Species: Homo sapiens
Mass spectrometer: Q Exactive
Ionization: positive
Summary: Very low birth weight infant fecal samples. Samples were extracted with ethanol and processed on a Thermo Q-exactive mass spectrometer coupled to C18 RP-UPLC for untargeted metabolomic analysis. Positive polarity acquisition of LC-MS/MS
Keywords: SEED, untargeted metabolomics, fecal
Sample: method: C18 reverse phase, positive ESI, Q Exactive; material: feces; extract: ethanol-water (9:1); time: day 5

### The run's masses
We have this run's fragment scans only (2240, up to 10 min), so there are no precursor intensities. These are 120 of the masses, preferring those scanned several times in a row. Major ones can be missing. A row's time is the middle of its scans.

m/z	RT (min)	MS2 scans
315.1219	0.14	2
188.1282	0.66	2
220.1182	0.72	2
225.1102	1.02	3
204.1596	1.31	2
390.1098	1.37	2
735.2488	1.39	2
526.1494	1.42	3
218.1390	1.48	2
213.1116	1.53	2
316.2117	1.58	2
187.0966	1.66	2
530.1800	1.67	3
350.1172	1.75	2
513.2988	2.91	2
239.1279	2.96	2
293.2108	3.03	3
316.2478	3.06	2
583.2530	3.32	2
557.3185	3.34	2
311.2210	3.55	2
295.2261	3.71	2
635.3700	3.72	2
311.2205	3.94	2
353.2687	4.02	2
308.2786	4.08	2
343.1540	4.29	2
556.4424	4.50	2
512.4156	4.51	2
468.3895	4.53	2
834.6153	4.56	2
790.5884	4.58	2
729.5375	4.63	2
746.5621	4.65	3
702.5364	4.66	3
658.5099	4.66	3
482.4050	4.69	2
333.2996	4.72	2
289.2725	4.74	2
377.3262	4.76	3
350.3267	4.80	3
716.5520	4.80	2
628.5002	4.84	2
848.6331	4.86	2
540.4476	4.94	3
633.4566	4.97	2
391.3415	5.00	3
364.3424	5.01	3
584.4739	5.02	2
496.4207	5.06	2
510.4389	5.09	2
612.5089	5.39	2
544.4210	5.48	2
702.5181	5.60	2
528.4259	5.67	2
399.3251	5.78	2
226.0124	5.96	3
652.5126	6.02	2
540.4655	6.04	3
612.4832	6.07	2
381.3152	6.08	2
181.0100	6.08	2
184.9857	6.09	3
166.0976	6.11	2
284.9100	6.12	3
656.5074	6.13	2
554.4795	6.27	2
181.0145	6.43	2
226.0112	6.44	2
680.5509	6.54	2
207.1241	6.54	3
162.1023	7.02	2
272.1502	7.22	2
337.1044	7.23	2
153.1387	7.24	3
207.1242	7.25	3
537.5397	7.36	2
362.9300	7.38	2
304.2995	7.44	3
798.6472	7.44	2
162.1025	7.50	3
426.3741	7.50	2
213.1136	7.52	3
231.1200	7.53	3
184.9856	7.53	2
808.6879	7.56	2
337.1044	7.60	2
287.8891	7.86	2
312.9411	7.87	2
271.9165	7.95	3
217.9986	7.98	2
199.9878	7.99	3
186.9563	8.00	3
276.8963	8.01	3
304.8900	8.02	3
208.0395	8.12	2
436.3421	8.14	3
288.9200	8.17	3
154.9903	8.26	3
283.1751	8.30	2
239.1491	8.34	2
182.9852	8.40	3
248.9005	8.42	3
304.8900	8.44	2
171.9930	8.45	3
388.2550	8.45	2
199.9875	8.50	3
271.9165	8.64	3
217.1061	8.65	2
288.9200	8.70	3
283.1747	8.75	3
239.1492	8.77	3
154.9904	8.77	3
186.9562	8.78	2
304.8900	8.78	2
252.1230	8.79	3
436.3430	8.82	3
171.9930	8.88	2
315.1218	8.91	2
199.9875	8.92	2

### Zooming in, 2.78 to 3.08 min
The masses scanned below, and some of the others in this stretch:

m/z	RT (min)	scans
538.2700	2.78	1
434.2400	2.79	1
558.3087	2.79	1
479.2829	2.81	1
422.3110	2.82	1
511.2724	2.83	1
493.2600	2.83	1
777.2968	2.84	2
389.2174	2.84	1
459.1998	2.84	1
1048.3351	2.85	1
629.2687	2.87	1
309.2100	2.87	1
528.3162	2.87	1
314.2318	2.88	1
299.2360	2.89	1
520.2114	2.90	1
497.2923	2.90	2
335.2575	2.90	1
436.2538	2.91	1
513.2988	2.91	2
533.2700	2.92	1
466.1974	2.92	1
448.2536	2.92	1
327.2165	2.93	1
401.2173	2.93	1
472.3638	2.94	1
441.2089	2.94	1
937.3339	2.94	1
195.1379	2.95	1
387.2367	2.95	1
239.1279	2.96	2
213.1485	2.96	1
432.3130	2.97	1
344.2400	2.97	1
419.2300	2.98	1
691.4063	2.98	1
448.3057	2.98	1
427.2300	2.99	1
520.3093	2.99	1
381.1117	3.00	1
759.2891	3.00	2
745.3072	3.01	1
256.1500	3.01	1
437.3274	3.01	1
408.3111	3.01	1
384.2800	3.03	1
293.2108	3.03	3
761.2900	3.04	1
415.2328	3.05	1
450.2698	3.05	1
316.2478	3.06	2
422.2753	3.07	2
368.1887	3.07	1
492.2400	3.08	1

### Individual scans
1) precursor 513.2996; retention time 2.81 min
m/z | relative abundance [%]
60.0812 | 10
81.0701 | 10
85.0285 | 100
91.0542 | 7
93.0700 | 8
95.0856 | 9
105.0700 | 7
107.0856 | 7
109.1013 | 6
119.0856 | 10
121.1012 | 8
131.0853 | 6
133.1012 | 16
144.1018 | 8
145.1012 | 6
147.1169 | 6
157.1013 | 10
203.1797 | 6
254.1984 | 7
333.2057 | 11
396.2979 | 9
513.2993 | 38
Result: Ion formula probably C26H45N2O6S+. Another ion of the same compound would help confirm this. (p = 0.66).
Fragment ions:
513.2993 precursor
333.2057 C20H29O4+
203.1797 C15H23+
157.1013 C12H13+
147.1169 C11H15+
145.1012 C11H13+
144.1018 C7H14NO2+
133.1012 C10H13+
131.0853 C10H11+
121.1012 C9H13+
119.0856 C9H11+
109.1013 C8H13+
107.0856 C8H11+
105.0700 C8H9+
95.0856 C7H11+
93.0700 C7H9+
91.0542 C7H7+
85.0285 C4H5O2+
81.0701 C6H9+
60.0812 C3H10N+

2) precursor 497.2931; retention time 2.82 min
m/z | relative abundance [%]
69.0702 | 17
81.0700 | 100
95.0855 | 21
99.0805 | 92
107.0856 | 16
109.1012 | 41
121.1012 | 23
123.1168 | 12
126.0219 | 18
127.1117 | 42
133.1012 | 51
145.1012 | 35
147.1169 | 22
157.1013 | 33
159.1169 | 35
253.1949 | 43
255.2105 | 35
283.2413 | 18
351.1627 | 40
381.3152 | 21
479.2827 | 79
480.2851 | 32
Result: Losses from the precursor: H2O to 479.2827. Candidate ion formulas, none certain: C27H45O6S+, score 0.59; C30H42ClN2O2+, score 0.30. Under C27H45O6S+: fragments: 479.2827 C27H43O5S+, 351.1627 C19H27O4S+, 283.2413 C21H31+, 255.2105 C19H27+, 253.1949 C19H25+, 159.1169 C12H15+, 157.1013 C12H13+, 147.1169 C11H15+, 145.1012 C11H13+, 133.1012 C10H13+, 127.1117 C8H15O+, 123.1168 C9H15+, 121.1012 C9H13+, 109.1012 C8H13+, 107.0856 C8H11+, 99.0805 C6H11O+, 95.0855 C7H11+, 81.0700 C6H9+, 69.0702 C5H9+. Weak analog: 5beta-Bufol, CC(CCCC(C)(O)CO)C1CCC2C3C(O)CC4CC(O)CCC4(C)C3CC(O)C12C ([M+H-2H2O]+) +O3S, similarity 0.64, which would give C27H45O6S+.

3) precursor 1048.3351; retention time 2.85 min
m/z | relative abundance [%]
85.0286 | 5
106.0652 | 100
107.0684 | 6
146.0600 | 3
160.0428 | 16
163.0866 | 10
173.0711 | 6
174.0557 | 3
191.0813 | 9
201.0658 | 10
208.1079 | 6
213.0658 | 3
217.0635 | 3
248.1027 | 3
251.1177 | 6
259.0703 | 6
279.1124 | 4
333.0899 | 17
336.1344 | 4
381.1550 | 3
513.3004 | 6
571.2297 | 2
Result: Tentatively CC1(C)SC(C(NC(=O)C(N)c2ccccc2)C(=O)NC(C(=O)NC(C(=O)NC(C(=O)NC2C(=O)N3C2SC(C)(C)C3C(=O)O)c2ccccc2)C2NC(C(=O)O)C(C)(C)S2)c2ccccc2)NC1C(=O)O or a related isomer (C48H57N9O12S3, [M+H]+). (p = 0.68). Class: Peptidomimetics.
Fragment ions:
191.0813 C10H11N2O2+
173.0711 C10H9N2O+
163.0866 C9H11N2O+
160.0428 C6H10NO2S+
106.0652 C7H8N+
85.0286 C4H5O2+

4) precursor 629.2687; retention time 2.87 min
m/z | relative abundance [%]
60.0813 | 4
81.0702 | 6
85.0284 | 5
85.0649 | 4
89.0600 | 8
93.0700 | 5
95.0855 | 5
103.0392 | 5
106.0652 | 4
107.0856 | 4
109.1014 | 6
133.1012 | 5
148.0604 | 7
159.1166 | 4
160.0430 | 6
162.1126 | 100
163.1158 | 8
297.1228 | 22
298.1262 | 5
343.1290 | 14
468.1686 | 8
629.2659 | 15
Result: By mass alone: 162.1126 C7H16NO3+, 109.1014 C8H13+, 103.0392 C4H7O3+, 95.0855 C7H11+, 93.0700 C7H9+, 89.0600 C4H9O2+, 81.0702 C6H9+.

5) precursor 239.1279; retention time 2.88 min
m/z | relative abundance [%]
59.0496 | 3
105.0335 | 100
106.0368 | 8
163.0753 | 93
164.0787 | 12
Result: Ion C13H19O4+, likely [M+H]+ of C13H18O4; structure open. (p = 0.96). Class: Benzene and substituted derivatives.
Fragment ions:
163.0753 C10H11O2+ loss of C3H8O2
105.0335 C7H5O+

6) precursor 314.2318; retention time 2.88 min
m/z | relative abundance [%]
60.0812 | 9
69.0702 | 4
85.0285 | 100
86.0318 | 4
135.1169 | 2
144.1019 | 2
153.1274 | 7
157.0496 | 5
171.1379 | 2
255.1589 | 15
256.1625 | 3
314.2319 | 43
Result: CAR 10:1, C17H32NO4, [M]+ (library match). (acylcarnitine).
Fragment ions:
314.2319 precursor
255.1589 C14H23O4+ loss of C3H9N
153.1274 C10H17O+
135.1169 C10H15+
85.0285 C4H5O2+
60.0812 C3H10N+

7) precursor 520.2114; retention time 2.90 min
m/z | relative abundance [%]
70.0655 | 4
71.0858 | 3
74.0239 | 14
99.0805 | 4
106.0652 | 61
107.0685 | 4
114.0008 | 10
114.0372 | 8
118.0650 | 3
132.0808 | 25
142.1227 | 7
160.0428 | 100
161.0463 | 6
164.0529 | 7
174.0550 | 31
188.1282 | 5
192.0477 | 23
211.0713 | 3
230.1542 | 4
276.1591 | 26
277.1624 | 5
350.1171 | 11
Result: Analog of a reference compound (CCC(C)C(C)NC(C(=O)NC1C(=O)N2C1SC(C)(C)C2C(=O)O)c1ccccc1); mass difference +86.0004, +C3H2O3. So [M+H]+ of C25H33N3O7S. Treat the relationship as a lead only.
Fragment ions:
350.1171 C16H20N3O4S+
276.1591 C16H22NO3+
211.0713 C9H11N2O4+
192.0477 C10H10NOS+
188.1282 C9H18NO3+
174.0550 C10H8NO2+
164.0529 C9H10NS+
160.0428 C6H10NO2S+
118.0650 C8H8N+
114.0372 C5H8NS+
114.0008 C4H4NOS+
106.0652 C7H8N+
70.0655 C4H8N+

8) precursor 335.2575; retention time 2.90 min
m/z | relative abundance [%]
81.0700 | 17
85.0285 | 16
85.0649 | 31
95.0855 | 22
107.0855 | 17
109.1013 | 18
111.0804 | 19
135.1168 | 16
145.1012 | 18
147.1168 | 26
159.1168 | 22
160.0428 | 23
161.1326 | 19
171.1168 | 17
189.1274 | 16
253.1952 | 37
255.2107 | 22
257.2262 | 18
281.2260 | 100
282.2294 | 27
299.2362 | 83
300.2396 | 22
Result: The ion is C21H35O3+. (p = 1.00). Class: Steroids and steroid derivatives.
Fragment ions:
299.2362 C21H31O+ loss of 2 H2O
281.2260 C21H29+ loss of 3 H2O
257.2262 C19H29+ loss of C2H6O3
255.2107 C19H27+
253.1952 C19H25+
189.1274 C13H17O+
171.1168 C13H15+
161.1326 C12H17+
159.1168 C12H15+
147.1168 C11H15+
145.1012 C11H13+
135.1168 C10H15+
111.0804 C7H11O+
109.1013 C8H13+
107.0855 C8H11+
95.0855 C7H11+
85.0649 C5H9O+
85.0285 C4H5O2+
81.0700 C6H9+

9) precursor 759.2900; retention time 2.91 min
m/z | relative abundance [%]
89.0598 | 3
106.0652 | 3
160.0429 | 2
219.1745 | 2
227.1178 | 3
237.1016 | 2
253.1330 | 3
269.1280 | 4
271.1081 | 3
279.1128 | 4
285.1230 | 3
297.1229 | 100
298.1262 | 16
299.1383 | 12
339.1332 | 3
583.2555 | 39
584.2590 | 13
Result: Ion C39H43N4O12+, likely [M+H]+ of C39H42N4O12; structure open. (p = 0.88). Class: Tetrapyrroles and derivatives.
Fragment ions:
583.2555 C33H35N4O6+
299.1383 C17H19N2O3+
297.1229 C17H17N2O3+
269.1280 C16H17N2O2+

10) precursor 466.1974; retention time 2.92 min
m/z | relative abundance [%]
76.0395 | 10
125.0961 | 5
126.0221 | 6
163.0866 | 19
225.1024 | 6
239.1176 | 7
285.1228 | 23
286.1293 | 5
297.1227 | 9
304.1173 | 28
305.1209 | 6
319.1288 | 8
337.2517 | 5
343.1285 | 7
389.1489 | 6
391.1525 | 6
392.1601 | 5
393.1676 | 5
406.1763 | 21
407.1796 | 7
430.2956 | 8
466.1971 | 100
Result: Ion C25H28N3O6+, likely [M+H]+ of C25H27N3O6; structure open. (p = 0.94). Class: Tetrapyrroles and derivatives.
Candidates for C25H27N3O6 [M+H]+, with the chance of each:
Uroerythrin, C=CC1=C(C)C(=O)N=C1C=c1[nH]c(=Cc2[nH]c(O)c(C)c2CCC(=O)O)c(CCC(=O)O)c1C 0.29
C=CC1=C(C)C(=Cc2[nH]c(C=C3NC(=O)C(C)=C3CCC(=O)O)c(CCC(=O)O)c2C)NC1=O 0.25
not listed 0.46
Fragment ions:
466.1971 precursor
406.1763 C23H24N3O4+ loss of C2H4O2
393.1676 C22H23N3O4+•
392.1601 C22H22N3O4+ loss of C3H6O2
389.1489 C23H21N2O4+ loss of C2H7NO2
343.1285 C18H19N2O5+
319.1288 C16H19N2O5+
304.1173 C16H18NO5+
297.1227 C17H17N2O3+
286.1293 C13H20NO6+
285.1228 C16H17N2O3+
239.1176 C15H15N2O+
225.1024 C14H13N2O+
163.0866 C9H11N2O+
125.0961 C8H13O+
76.0395 C2H6NO2+

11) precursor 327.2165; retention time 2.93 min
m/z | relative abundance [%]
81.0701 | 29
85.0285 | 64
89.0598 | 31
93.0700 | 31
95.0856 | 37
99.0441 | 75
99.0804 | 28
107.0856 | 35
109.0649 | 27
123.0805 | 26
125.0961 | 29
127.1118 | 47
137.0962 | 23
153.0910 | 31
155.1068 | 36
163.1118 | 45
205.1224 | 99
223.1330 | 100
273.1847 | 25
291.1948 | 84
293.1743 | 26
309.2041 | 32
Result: The ion is C18H31O5+. (p = 0.96).
Fragment ions:
293.1743 C17H25O4+
291.1948 C18H27O3+ loss of 2 H2O
273.1847 C18H25O2+ loss of 3 H2O
223.1330 C13H19O3+
163.1118 C11H15O+
155.1068 C9H15O2+
153.0910 C9H13O2+
137.0962 C9H13O+
127.1118 C8H15O+
125.0961 C8H13O+
123.0805 C8H11O+
109.0649 C7H9O+
107.0856 C8H11+
99.0804 C6H11O+
99.0441 C5H7O2+
95.0856 C7H11+
93.0700 C7H9+
85.0285 C4H5O2+
81.0701 C6H9+

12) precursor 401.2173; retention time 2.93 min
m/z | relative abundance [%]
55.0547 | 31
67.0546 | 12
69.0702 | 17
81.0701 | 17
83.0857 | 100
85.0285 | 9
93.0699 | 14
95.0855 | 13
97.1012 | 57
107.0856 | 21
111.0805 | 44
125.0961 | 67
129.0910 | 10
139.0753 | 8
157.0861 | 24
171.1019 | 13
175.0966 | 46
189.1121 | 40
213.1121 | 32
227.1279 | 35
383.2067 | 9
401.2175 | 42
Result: Ion formula probably C20H33O8+. (p = 0.70).
Fragment ions:
401.2175 precursor
383.2067 C20H31O7+ loss of H2O
227.1279 C12H19O4+
213.1121 C11H17O4+
189.1121 C9H17O4+
175.0966 C8H15O4+
171.1019 C9H15O3+
157.0861 C8H13O3+
139.0753 C8H11O2+
129.0910 C7H13O2+
125.0961 C8H13O+
111.0805 C7H11O+
107.0856 C8H11+
97.1012 C7H13+
95.0855 C7H11+
93.0699 C7H9+
85.0285 C4H5O2+
83.0857 C6H11+
81.0701 C6H9+
69.0702 C5H9+
67.0546 C5H7+
55.0547 C4H7+

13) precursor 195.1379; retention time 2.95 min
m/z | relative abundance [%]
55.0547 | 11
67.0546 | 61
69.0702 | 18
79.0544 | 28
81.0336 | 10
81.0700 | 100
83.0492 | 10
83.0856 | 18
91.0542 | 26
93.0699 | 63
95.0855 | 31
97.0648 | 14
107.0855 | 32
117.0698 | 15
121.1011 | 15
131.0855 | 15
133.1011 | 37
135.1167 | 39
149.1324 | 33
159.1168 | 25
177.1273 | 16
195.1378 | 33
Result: The ion is C12H19O2+. (p = 1.00).
Fragment ions:
195.1378 precursor
177.1273 C12H17O+ loss of H2O
159.1168 C12H15+ loss of 2 H2O
149.1324 C11H17+ loss of CH2O2
135.1167 C10H15+ loss of C2H4O2
133.1011 C10H13+ loss of C2H6O2
131.0855 C10H11+
121.1011 C9H13+ loss of C3H6O2
117.0698 C9H9+
107.0855 C8H11+ loss of C4H8O2
97.0648 C6H9O+ loss of C6H10O
95.0855 C7H11+
93.0699 C7H9+
91.0542 C7H7+
83.0856 C6H11+
83.0492 C5H7O+
81.0700 C6H9+
81.0336 C5H5O+
79.0544 C6H7+
69.0702 C5H9+
67.0546 C5H7+
55.0547 C4H7+

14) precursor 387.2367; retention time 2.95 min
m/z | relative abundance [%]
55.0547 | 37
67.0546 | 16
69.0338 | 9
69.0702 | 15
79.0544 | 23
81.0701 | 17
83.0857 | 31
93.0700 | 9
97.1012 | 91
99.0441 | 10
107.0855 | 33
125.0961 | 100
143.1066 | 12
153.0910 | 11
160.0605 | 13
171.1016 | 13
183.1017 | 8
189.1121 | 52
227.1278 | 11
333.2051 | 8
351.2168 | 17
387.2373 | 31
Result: The ion is C20H35O7+. (p = 1.00).
Fragment ions:
387.2373 precursor
351.2168 C20H31O5+ loss of 2 H2O
333.2051 C20H29O4+ loss of 3 H2O
227.1278 C12H19O4+
189.1121 C9H17O4+
183.1017 C10H15O3+
171.1016 C9H15O3+
153.0910 C9H13O2+
143.1066 C8H15O2+
125.0961 C8H13O+
107.0855 C8H11+
99.0441 C5H7O2+
97.1012 C7H13+
93.0700 C7H9+
83.0857 C6H11+
81.0701 C6H9+
79.0544 C6H7+
69.0702 C5H9+
69.0338 C4H5O+
67.0546 C5H7+
55.0547 C4H7+

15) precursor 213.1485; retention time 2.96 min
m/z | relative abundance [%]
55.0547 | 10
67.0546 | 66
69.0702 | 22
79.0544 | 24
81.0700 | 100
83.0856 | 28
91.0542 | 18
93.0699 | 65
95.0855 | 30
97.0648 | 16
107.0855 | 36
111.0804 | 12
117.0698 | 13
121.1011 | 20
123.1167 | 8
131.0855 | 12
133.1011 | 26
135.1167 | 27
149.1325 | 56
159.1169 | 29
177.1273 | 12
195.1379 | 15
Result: The ion is C12H21O3+. (p = 1.00).
Fragment ions:
195.1379 C12H19O2+ loss of H2O
177.1273 C12H17O+ loss of 2 H2O
159.1169 C12H15+ loss of 3 H2O
149.1325 C11H17+ loss of CH2O2 + H2O
135.1167 C10H15+ loss of C2H6O3
133.1011 C10H13+
131.0855 C10H11+
123.1167 C9H15+ loss of C3H6O3
121.1011 C9H13+ loss of C3H8O3
117.0698 C9H9+
111.0804 C7H11O+
107.0855 C8H11+
97.0648 C6H9O+
95.0855 C7H11+
93.0699 C7H9+
91.0542 C7H7+
83.0856 C6H11+
81.0700 C6H9+
79.0544 C6H7+
69.0702 C5H9+
67.0546 C5H7+
55.0547 C4H7+

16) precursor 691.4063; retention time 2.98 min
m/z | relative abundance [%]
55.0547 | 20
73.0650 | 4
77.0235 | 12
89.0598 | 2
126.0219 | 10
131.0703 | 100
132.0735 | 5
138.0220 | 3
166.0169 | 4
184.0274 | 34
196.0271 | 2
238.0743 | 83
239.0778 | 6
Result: By mass alone: 77.0235 C2H5O3+, 55.0547 C4H7+.

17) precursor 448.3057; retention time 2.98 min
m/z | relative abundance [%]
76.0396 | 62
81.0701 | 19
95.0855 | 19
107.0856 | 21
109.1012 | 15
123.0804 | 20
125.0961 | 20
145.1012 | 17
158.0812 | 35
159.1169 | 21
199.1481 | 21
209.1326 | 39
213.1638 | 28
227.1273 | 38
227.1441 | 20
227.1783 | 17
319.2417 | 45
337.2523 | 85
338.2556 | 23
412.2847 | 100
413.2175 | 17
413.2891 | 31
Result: The ion is C26H42NO5+. (p = 1.00). Class: Steroids and steroid derivatives.
Fragment ions:
412.2847 C26H38NO3+ loss of 2 H2O
337.2523 C24H33O+
319.2417 C24H31+
227.1441 C16H19O+
227.1273 C12H19O4+
213.1638 C16H21+
209.1326 C16H17+
199.1481 C15H19+
159.1169 C12H15+
158.0812 C7H12NO3+
145.1012 C11H13+
125.0961 C8H13O+
123.0804 C8H11O+
109.1012 C8H13+
107.0856 C8H11+
95.0855 C7H11+
81.0701 C6H9+
76.0396 C2H6NO2+

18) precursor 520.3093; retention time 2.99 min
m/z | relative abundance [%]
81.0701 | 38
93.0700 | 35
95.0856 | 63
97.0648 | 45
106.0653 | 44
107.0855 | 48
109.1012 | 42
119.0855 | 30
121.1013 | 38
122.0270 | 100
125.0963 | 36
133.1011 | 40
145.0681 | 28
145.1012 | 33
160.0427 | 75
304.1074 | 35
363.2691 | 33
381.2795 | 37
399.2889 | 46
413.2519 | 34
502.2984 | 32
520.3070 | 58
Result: Ion formula probably C29H46NO5S+. (p = 0.54).
Fragment ions:
520.3070 precursor
502.2984 C29H44NO4S+ loss of H2O
413.2519 C26H37O2S+
399.2889 C26H39O3+
381.2795 C26H37O2+
363.2691 C26H35O+
160.0427 C6H10NO2S+
145.1012 C11H13+
145.0681 C7H13OS+
133.1011 C10H13+
125.0963 C8H13O+
122.0270 C3H8NO2S+
121.1013 C9H13+
119.0855 C9H11+
109.1012 C8H13+
107.0855 C8H11+
106.0653 C7H8N+
97.0648 C6H9O+
95.0856 C7H11+
93.0700 C7H9+
81.0701 C6H9+

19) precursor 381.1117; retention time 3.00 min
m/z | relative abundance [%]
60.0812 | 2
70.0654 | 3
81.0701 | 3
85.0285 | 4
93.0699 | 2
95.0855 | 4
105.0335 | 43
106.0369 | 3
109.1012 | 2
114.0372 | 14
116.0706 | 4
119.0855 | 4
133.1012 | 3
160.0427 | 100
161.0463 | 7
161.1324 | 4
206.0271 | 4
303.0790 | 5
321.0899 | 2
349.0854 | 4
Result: Ion C17H21N2O6S+, likely [M+H]+ of C17H20N2O6S; structure open. (p = 0.98).
Fragment ions:
303.0790 C15H15N2O3S+ loss of C2H6O3
160.0427 C6H10NO2S+
116.0706 C5H10NO2+
114.0372 C5H8NS+
105.0335 C7H5O+
95.0855 C7H11+

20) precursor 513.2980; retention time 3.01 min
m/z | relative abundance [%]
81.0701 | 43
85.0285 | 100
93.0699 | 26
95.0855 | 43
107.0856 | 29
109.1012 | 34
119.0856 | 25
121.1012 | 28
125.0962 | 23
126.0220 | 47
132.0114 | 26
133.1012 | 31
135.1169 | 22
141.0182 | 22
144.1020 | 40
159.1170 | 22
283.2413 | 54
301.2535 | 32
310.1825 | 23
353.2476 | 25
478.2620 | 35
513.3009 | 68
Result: Losses from the precursor: H2O + NH3 to 478.2620. By mass alone: 159.1170 C12H15+, 144.1020 C7H14NO2+, 135.1169 C10H15+, 133.1012 C10H13+, 125.0962 C8H13O+, 121.1012 C9H13+, 119.0856 C9H11+, 109.1012 C8H13+, 107.0856 C8H11+, 95.0855 C7H11+, 93.0699 C7H9+, 85.0285 C4H5O2+, 81.0701 C6H9+. Candidate ion formulas, none certain: C26H45N2O6S+, score 0.15.

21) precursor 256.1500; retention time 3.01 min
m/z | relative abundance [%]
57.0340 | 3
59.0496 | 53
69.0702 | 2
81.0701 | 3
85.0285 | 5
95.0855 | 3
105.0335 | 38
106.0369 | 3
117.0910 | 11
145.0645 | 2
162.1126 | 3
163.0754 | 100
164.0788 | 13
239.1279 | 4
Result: By mass alone: 59.0496 C3H7O+.

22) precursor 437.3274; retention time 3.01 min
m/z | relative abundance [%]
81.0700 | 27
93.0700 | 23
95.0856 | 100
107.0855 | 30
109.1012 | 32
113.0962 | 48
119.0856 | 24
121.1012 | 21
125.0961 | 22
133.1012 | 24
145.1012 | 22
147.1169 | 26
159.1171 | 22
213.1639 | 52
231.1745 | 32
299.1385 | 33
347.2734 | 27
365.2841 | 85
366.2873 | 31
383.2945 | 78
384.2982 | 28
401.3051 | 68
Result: Ion C26H45O5+, likely [M+H]+ of C26H44O5; structure open. (p = 0.77). Class: Steroids and steroid derivatives.
Fragment ions:
401.3051 C26H41O3+ loss of 2 H2O
383.2945 C26H39O2+ loss of 3 H2O
365.2841 C26H37O+
347.2734 C26H35+
231.1745 C16H23O+
213.1639 C16H21+
159.1171 C12H15+
147.1169 C11H15+
145.1012 C11H13+
133.1012 C10H13+
125.0961 C8H13O+
121.1012 C9H13+
119.0856 C9H11+
113.0962 C7H13O+
109.1012 C8H13+
107.0855 C8H11+
95.0856 C7H11+
93.0700 C7H9+
81.0700 C6H9+

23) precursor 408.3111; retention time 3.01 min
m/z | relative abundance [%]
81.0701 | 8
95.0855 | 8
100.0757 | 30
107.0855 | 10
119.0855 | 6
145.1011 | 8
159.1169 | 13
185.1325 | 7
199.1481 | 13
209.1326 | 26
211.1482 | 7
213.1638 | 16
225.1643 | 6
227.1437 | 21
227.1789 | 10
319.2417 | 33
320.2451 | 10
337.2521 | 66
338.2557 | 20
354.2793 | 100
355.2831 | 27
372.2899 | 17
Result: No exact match. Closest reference: a known compound, CC(CCC(=O)OCCN)C1CCC2C3C(O)CC4CC(O)CCC4(C)C3CC(O)C12C ([M+H]+ 452.3370), shifted by -44.0262 (-C2H4O). Formula C24H41NO4, [M+H]+. The formula is firmer than the structure.
Fragment ions:
372.2899 C24H38NO2+ loss of 2 H2O
354.2793 C24H36NO+ loss of 3 H2O
337.2521 C24H33O+
319.2417 C24H31+
213.1638 C16H21+
211.1482 C16H19+
209.1326 C16H17+
199.1481 C15H19+
185.1325 C14H17+
159.1169 C12H15+
119.0855 C9H11+
107.0855 C8H11+
100.0757 C5H10NO+
95.0855 C7H11+

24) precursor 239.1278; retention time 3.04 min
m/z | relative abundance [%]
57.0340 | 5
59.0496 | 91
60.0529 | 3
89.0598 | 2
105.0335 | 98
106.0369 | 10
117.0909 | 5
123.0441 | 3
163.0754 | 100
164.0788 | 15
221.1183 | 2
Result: Ion C13H19O4+, likely [M+H]+ of C13H18O4; structure open. (p = 0.98). Class: Benzene and substituted derivatives.
Candidates for C13H18O4 [M+H]+, with the chance of each:
1-(1-hydroxypropan-2-yloxy)propan-2-yl benzoate, CC(CO)OCC(C)OC(=O)c1ccccc1 0.05
3-(3-hydroxypropoxy)propyl benzoate, O=C(OCCCOCCCO)c1ccccc1 0.04
1-(2-hydroxypropoxy)propan-2-yl benzoate, CC(O)COCC(C)OC(=O)c1ccccc1 0.03
not listed 0.88
Fragment ions:
163.0754 C10H11O2+ loss of C3H8O2
117.0909 C6H13O2+
105.0335 C7H5O+
59.0496 C3H7O+
57.0340 C3H5O+

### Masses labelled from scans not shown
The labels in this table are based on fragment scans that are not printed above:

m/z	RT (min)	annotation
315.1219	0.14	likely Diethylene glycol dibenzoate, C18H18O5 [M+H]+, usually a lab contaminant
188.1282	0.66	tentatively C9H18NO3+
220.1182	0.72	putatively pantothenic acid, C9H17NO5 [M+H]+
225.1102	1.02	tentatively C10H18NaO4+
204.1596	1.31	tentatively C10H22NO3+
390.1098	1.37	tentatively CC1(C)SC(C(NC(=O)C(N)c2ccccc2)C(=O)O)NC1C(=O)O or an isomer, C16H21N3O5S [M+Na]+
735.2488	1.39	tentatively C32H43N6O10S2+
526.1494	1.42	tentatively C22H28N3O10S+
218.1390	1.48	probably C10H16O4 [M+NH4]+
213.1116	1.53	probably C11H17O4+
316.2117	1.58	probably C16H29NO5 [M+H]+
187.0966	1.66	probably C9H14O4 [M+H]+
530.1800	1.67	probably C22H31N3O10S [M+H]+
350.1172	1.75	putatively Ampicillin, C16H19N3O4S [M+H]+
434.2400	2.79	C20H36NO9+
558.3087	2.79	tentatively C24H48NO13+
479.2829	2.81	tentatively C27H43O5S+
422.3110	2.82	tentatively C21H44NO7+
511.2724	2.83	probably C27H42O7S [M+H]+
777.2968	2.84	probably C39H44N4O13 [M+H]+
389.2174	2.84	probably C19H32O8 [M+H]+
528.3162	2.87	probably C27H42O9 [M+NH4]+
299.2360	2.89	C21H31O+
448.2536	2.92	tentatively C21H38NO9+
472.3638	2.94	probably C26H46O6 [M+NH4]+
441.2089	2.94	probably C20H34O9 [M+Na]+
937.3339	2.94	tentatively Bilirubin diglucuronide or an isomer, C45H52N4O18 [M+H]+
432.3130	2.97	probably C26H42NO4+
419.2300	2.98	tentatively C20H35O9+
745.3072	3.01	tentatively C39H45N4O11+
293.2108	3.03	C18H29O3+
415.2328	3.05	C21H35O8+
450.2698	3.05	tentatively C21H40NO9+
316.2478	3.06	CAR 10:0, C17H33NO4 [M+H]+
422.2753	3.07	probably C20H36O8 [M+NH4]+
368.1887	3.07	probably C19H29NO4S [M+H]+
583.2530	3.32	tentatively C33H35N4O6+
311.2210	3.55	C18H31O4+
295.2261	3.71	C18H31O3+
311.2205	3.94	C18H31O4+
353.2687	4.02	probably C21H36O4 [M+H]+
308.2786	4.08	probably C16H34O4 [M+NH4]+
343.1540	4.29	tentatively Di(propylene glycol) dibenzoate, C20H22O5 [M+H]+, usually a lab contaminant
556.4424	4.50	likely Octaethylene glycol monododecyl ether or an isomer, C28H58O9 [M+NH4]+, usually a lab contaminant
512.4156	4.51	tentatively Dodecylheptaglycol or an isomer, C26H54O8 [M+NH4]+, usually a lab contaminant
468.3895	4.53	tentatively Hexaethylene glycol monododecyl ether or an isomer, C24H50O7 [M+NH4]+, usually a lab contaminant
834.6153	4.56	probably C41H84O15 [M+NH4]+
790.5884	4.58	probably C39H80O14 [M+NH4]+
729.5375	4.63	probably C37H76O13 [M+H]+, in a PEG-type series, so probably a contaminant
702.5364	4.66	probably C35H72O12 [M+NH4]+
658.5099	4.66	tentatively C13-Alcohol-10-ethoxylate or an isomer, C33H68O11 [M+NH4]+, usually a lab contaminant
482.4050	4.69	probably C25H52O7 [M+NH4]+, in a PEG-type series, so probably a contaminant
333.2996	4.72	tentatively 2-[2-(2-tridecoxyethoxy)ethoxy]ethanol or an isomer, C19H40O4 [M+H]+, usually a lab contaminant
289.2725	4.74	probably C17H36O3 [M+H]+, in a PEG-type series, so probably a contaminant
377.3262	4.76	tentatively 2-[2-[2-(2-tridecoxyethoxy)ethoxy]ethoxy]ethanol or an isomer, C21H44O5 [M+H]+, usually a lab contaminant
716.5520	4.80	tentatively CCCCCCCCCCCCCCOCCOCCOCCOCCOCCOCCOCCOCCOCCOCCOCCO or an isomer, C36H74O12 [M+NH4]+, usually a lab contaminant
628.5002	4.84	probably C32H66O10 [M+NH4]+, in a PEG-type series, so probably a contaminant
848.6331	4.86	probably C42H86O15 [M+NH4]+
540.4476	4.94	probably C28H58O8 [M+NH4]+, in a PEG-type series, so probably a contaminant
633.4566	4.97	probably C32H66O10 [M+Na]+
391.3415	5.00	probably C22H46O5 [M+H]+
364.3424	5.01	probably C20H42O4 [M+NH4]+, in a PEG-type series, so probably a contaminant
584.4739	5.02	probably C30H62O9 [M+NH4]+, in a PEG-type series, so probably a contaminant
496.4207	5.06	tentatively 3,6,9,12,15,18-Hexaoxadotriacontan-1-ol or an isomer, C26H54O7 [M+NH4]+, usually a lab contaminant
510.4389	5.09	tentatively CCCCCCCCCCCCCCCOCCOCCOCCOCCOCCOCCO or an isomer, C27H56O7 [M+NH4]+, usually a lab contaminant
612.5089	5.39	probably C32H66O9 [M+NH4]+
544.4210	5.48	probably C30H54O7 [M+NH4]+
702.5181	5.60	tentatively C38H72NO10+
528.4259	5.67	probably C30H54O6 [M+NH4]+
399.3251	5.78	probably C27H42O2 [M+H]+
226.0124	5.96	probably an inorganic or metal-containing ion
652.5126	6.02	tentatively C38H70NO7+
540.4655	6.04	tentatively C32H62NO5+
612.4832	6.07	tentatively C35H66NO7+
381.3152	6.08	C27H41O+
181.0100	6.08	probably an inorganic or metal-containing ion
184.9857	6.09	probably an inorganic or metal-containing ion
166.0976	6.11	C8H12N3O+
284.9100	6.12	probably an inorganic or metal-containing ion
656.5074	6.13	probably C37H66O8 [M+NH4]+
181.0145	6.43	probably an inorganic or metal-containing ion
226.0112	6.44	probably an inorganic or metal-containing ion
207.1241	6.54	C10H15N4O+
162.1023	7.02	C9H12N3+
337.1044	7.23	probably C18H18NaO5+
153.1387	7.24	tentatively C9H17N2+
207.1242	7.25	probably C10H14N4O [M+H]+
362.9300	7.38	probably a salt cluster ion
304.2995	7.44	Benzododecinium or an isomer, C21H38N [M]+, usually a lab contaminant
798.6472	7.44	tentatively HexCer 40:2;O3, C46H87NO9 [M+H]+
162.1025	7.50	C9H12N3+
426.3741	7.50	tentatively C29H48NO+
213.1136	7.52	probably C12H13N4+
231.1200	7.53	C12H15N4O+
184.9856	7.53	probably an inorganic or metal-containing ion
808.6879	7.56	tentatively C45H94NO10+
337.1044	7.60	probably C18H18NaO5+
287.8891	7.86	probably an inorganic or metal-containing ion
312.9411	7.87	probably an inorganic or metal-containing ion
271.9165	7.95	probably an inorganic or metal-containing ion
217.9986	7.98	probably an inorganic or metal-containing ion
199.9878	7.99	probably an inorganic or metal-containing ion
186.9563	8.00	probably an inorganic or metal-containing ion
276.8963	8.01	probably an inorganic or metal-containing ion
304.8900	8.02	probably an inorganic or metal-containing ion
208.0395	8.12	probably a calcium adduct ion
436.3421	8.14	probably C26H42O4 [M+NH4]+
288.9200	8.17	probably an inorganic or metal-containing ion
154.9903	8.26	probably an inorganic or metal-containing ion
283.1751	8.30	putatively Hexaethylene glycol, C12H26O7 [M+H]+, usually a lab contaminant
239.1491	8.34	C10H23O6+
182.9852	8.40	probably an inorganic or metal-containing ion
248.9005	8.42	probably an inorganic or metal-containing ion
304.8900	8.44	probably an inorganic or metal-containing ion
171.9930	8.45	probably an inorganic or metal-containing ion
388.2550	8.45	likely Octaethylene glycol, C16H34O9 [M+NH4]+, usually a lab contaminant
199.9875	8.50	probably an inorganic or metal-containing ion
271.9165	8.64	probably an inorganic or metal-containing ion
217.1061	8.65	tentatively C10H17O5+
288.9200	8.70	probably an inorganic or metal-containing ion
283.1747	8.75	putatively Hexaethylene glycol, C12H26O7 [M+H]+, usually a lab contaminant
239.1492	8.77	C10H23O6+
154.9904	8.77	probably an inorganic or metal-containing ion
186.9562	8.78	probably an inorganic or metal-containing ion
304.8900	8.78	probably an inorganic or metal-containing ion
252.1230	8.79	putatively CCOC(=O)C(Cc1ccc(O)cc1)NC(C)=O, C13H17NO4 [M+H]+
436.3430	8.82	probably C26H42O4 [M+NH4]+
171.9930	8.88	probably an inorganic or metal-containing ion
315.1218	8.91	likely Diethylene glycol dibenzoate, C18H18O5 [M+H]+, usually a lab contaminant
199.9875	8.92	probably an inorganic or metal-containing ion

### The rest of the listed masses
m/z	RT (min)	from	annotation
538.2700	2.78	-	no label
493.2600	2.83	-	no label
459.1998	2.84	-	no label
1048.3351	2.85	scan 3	tentatively CC1(C)SC(C(NC(=O)C(N)c2ccccc2)C(=O)NC(C(=O)NC(C(=O)NC(C(=O)NC2C(=O)N3C2SC(C)(C)C3C(=O)O)c2ccccc2)C2NC(C(=O)O)C(C)(C)S2)c2ccccc2)NC1C(=O)O or an isomer, C48H57N9O12S3 [M+H]+
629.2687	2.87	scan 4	no label
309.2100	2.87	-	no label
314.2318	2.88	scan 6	putatively CAR 10:1, C17H32NO4 [M]+
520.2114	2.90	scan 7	probably C25H33N3O7S [M+H]+
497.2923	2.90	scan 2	no label
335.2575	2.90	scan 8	C21H35O3+
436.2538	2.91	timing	probably [M+NH4]+ of the molecule that gives 441.2089 (C20H34O9)
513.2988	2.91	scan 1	tentatively C26H45N2O6S+
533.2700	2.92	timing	probably [M+Na]+ of the molecule that gives 528.3162 (C27H42O9)
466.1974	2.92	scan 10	probably C25H27N3O6 [M+H]+
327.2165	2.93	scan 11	C18H31O5+
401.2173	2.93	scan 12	tentatively C20H33O8+
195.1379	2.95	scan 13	C12H19O2+
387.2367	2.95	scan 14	C20H35O7+
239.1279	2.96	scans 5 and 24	probably C13H18O4 [M+H]+
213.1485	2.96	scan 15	C12H21O3+
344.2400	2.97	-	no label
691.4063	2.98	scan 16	no label
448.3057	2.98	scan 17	C26H42NO5+
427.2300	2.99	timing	probably [M+Na]+ of the molecule that gives 422.2753 (C20H36O8)
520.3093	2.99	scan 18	tentatively C29H46NO5S+
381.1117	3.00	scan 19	probably C17H20N2O6S [M+H]+
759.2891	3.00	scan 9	probably C39H42N4O12 [M+H]+
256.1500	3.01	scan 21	no label
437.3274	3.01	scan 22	probably C26H44O5 [M+H]+
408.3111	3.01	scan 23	probably C24H41NO4 [M+H]+
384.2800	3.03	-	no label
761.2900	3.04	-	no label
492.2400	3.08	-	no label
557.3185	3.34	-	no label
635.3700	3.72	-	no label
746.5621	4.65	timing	probably [M+NH4]+ of the molecule that gives 729.5375 (C37H76O13), in a PEG-type series, so probably a contaminant
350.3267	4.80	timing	probably [M+NH4]+ of the molecule that gives 333.2996 (tentatively 2-[2-(2-tridecoxyethoxy)ethoxy]ethanol or an isomer), usually a lab contaminant
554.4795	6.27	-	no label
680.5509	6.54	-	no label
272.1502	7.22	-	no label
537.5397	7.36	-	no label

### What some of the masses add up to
- At 2.87 min, 2 masses probably come from one molecule, C27H42O9: 528.3162 [M+NH4]+ and 533.2700 [M+Na]+.
- At 2.94 min, 2 masses probably come from one molecule, C20H34O9: 441.2089 [M+Na]+ and 436.2538 [M+NH4]+.
- At 3.07 min, 2 masses probably come from one molecule, C20H36O8: 422.2753 [M+NH4]+ and 427.2300 [M+Na]+.
- At 4.63 min, 2 masses probably come from one molecule, C37H76O13, in a PEG-type series, so probably a contaminant: 729.5375 [M+H]+ and 746.5621 [M+NH4]+.
- At 4.72 min, 2 masses probably come from one molecule, tentatively 2-[2-(2-tridecoxyethoxy)ethoxy]ethanol or an isomer (C19H40O4), usually a lab contaminant: 333.2996 [M+H]+ and 350.3267 [M+NH4]+.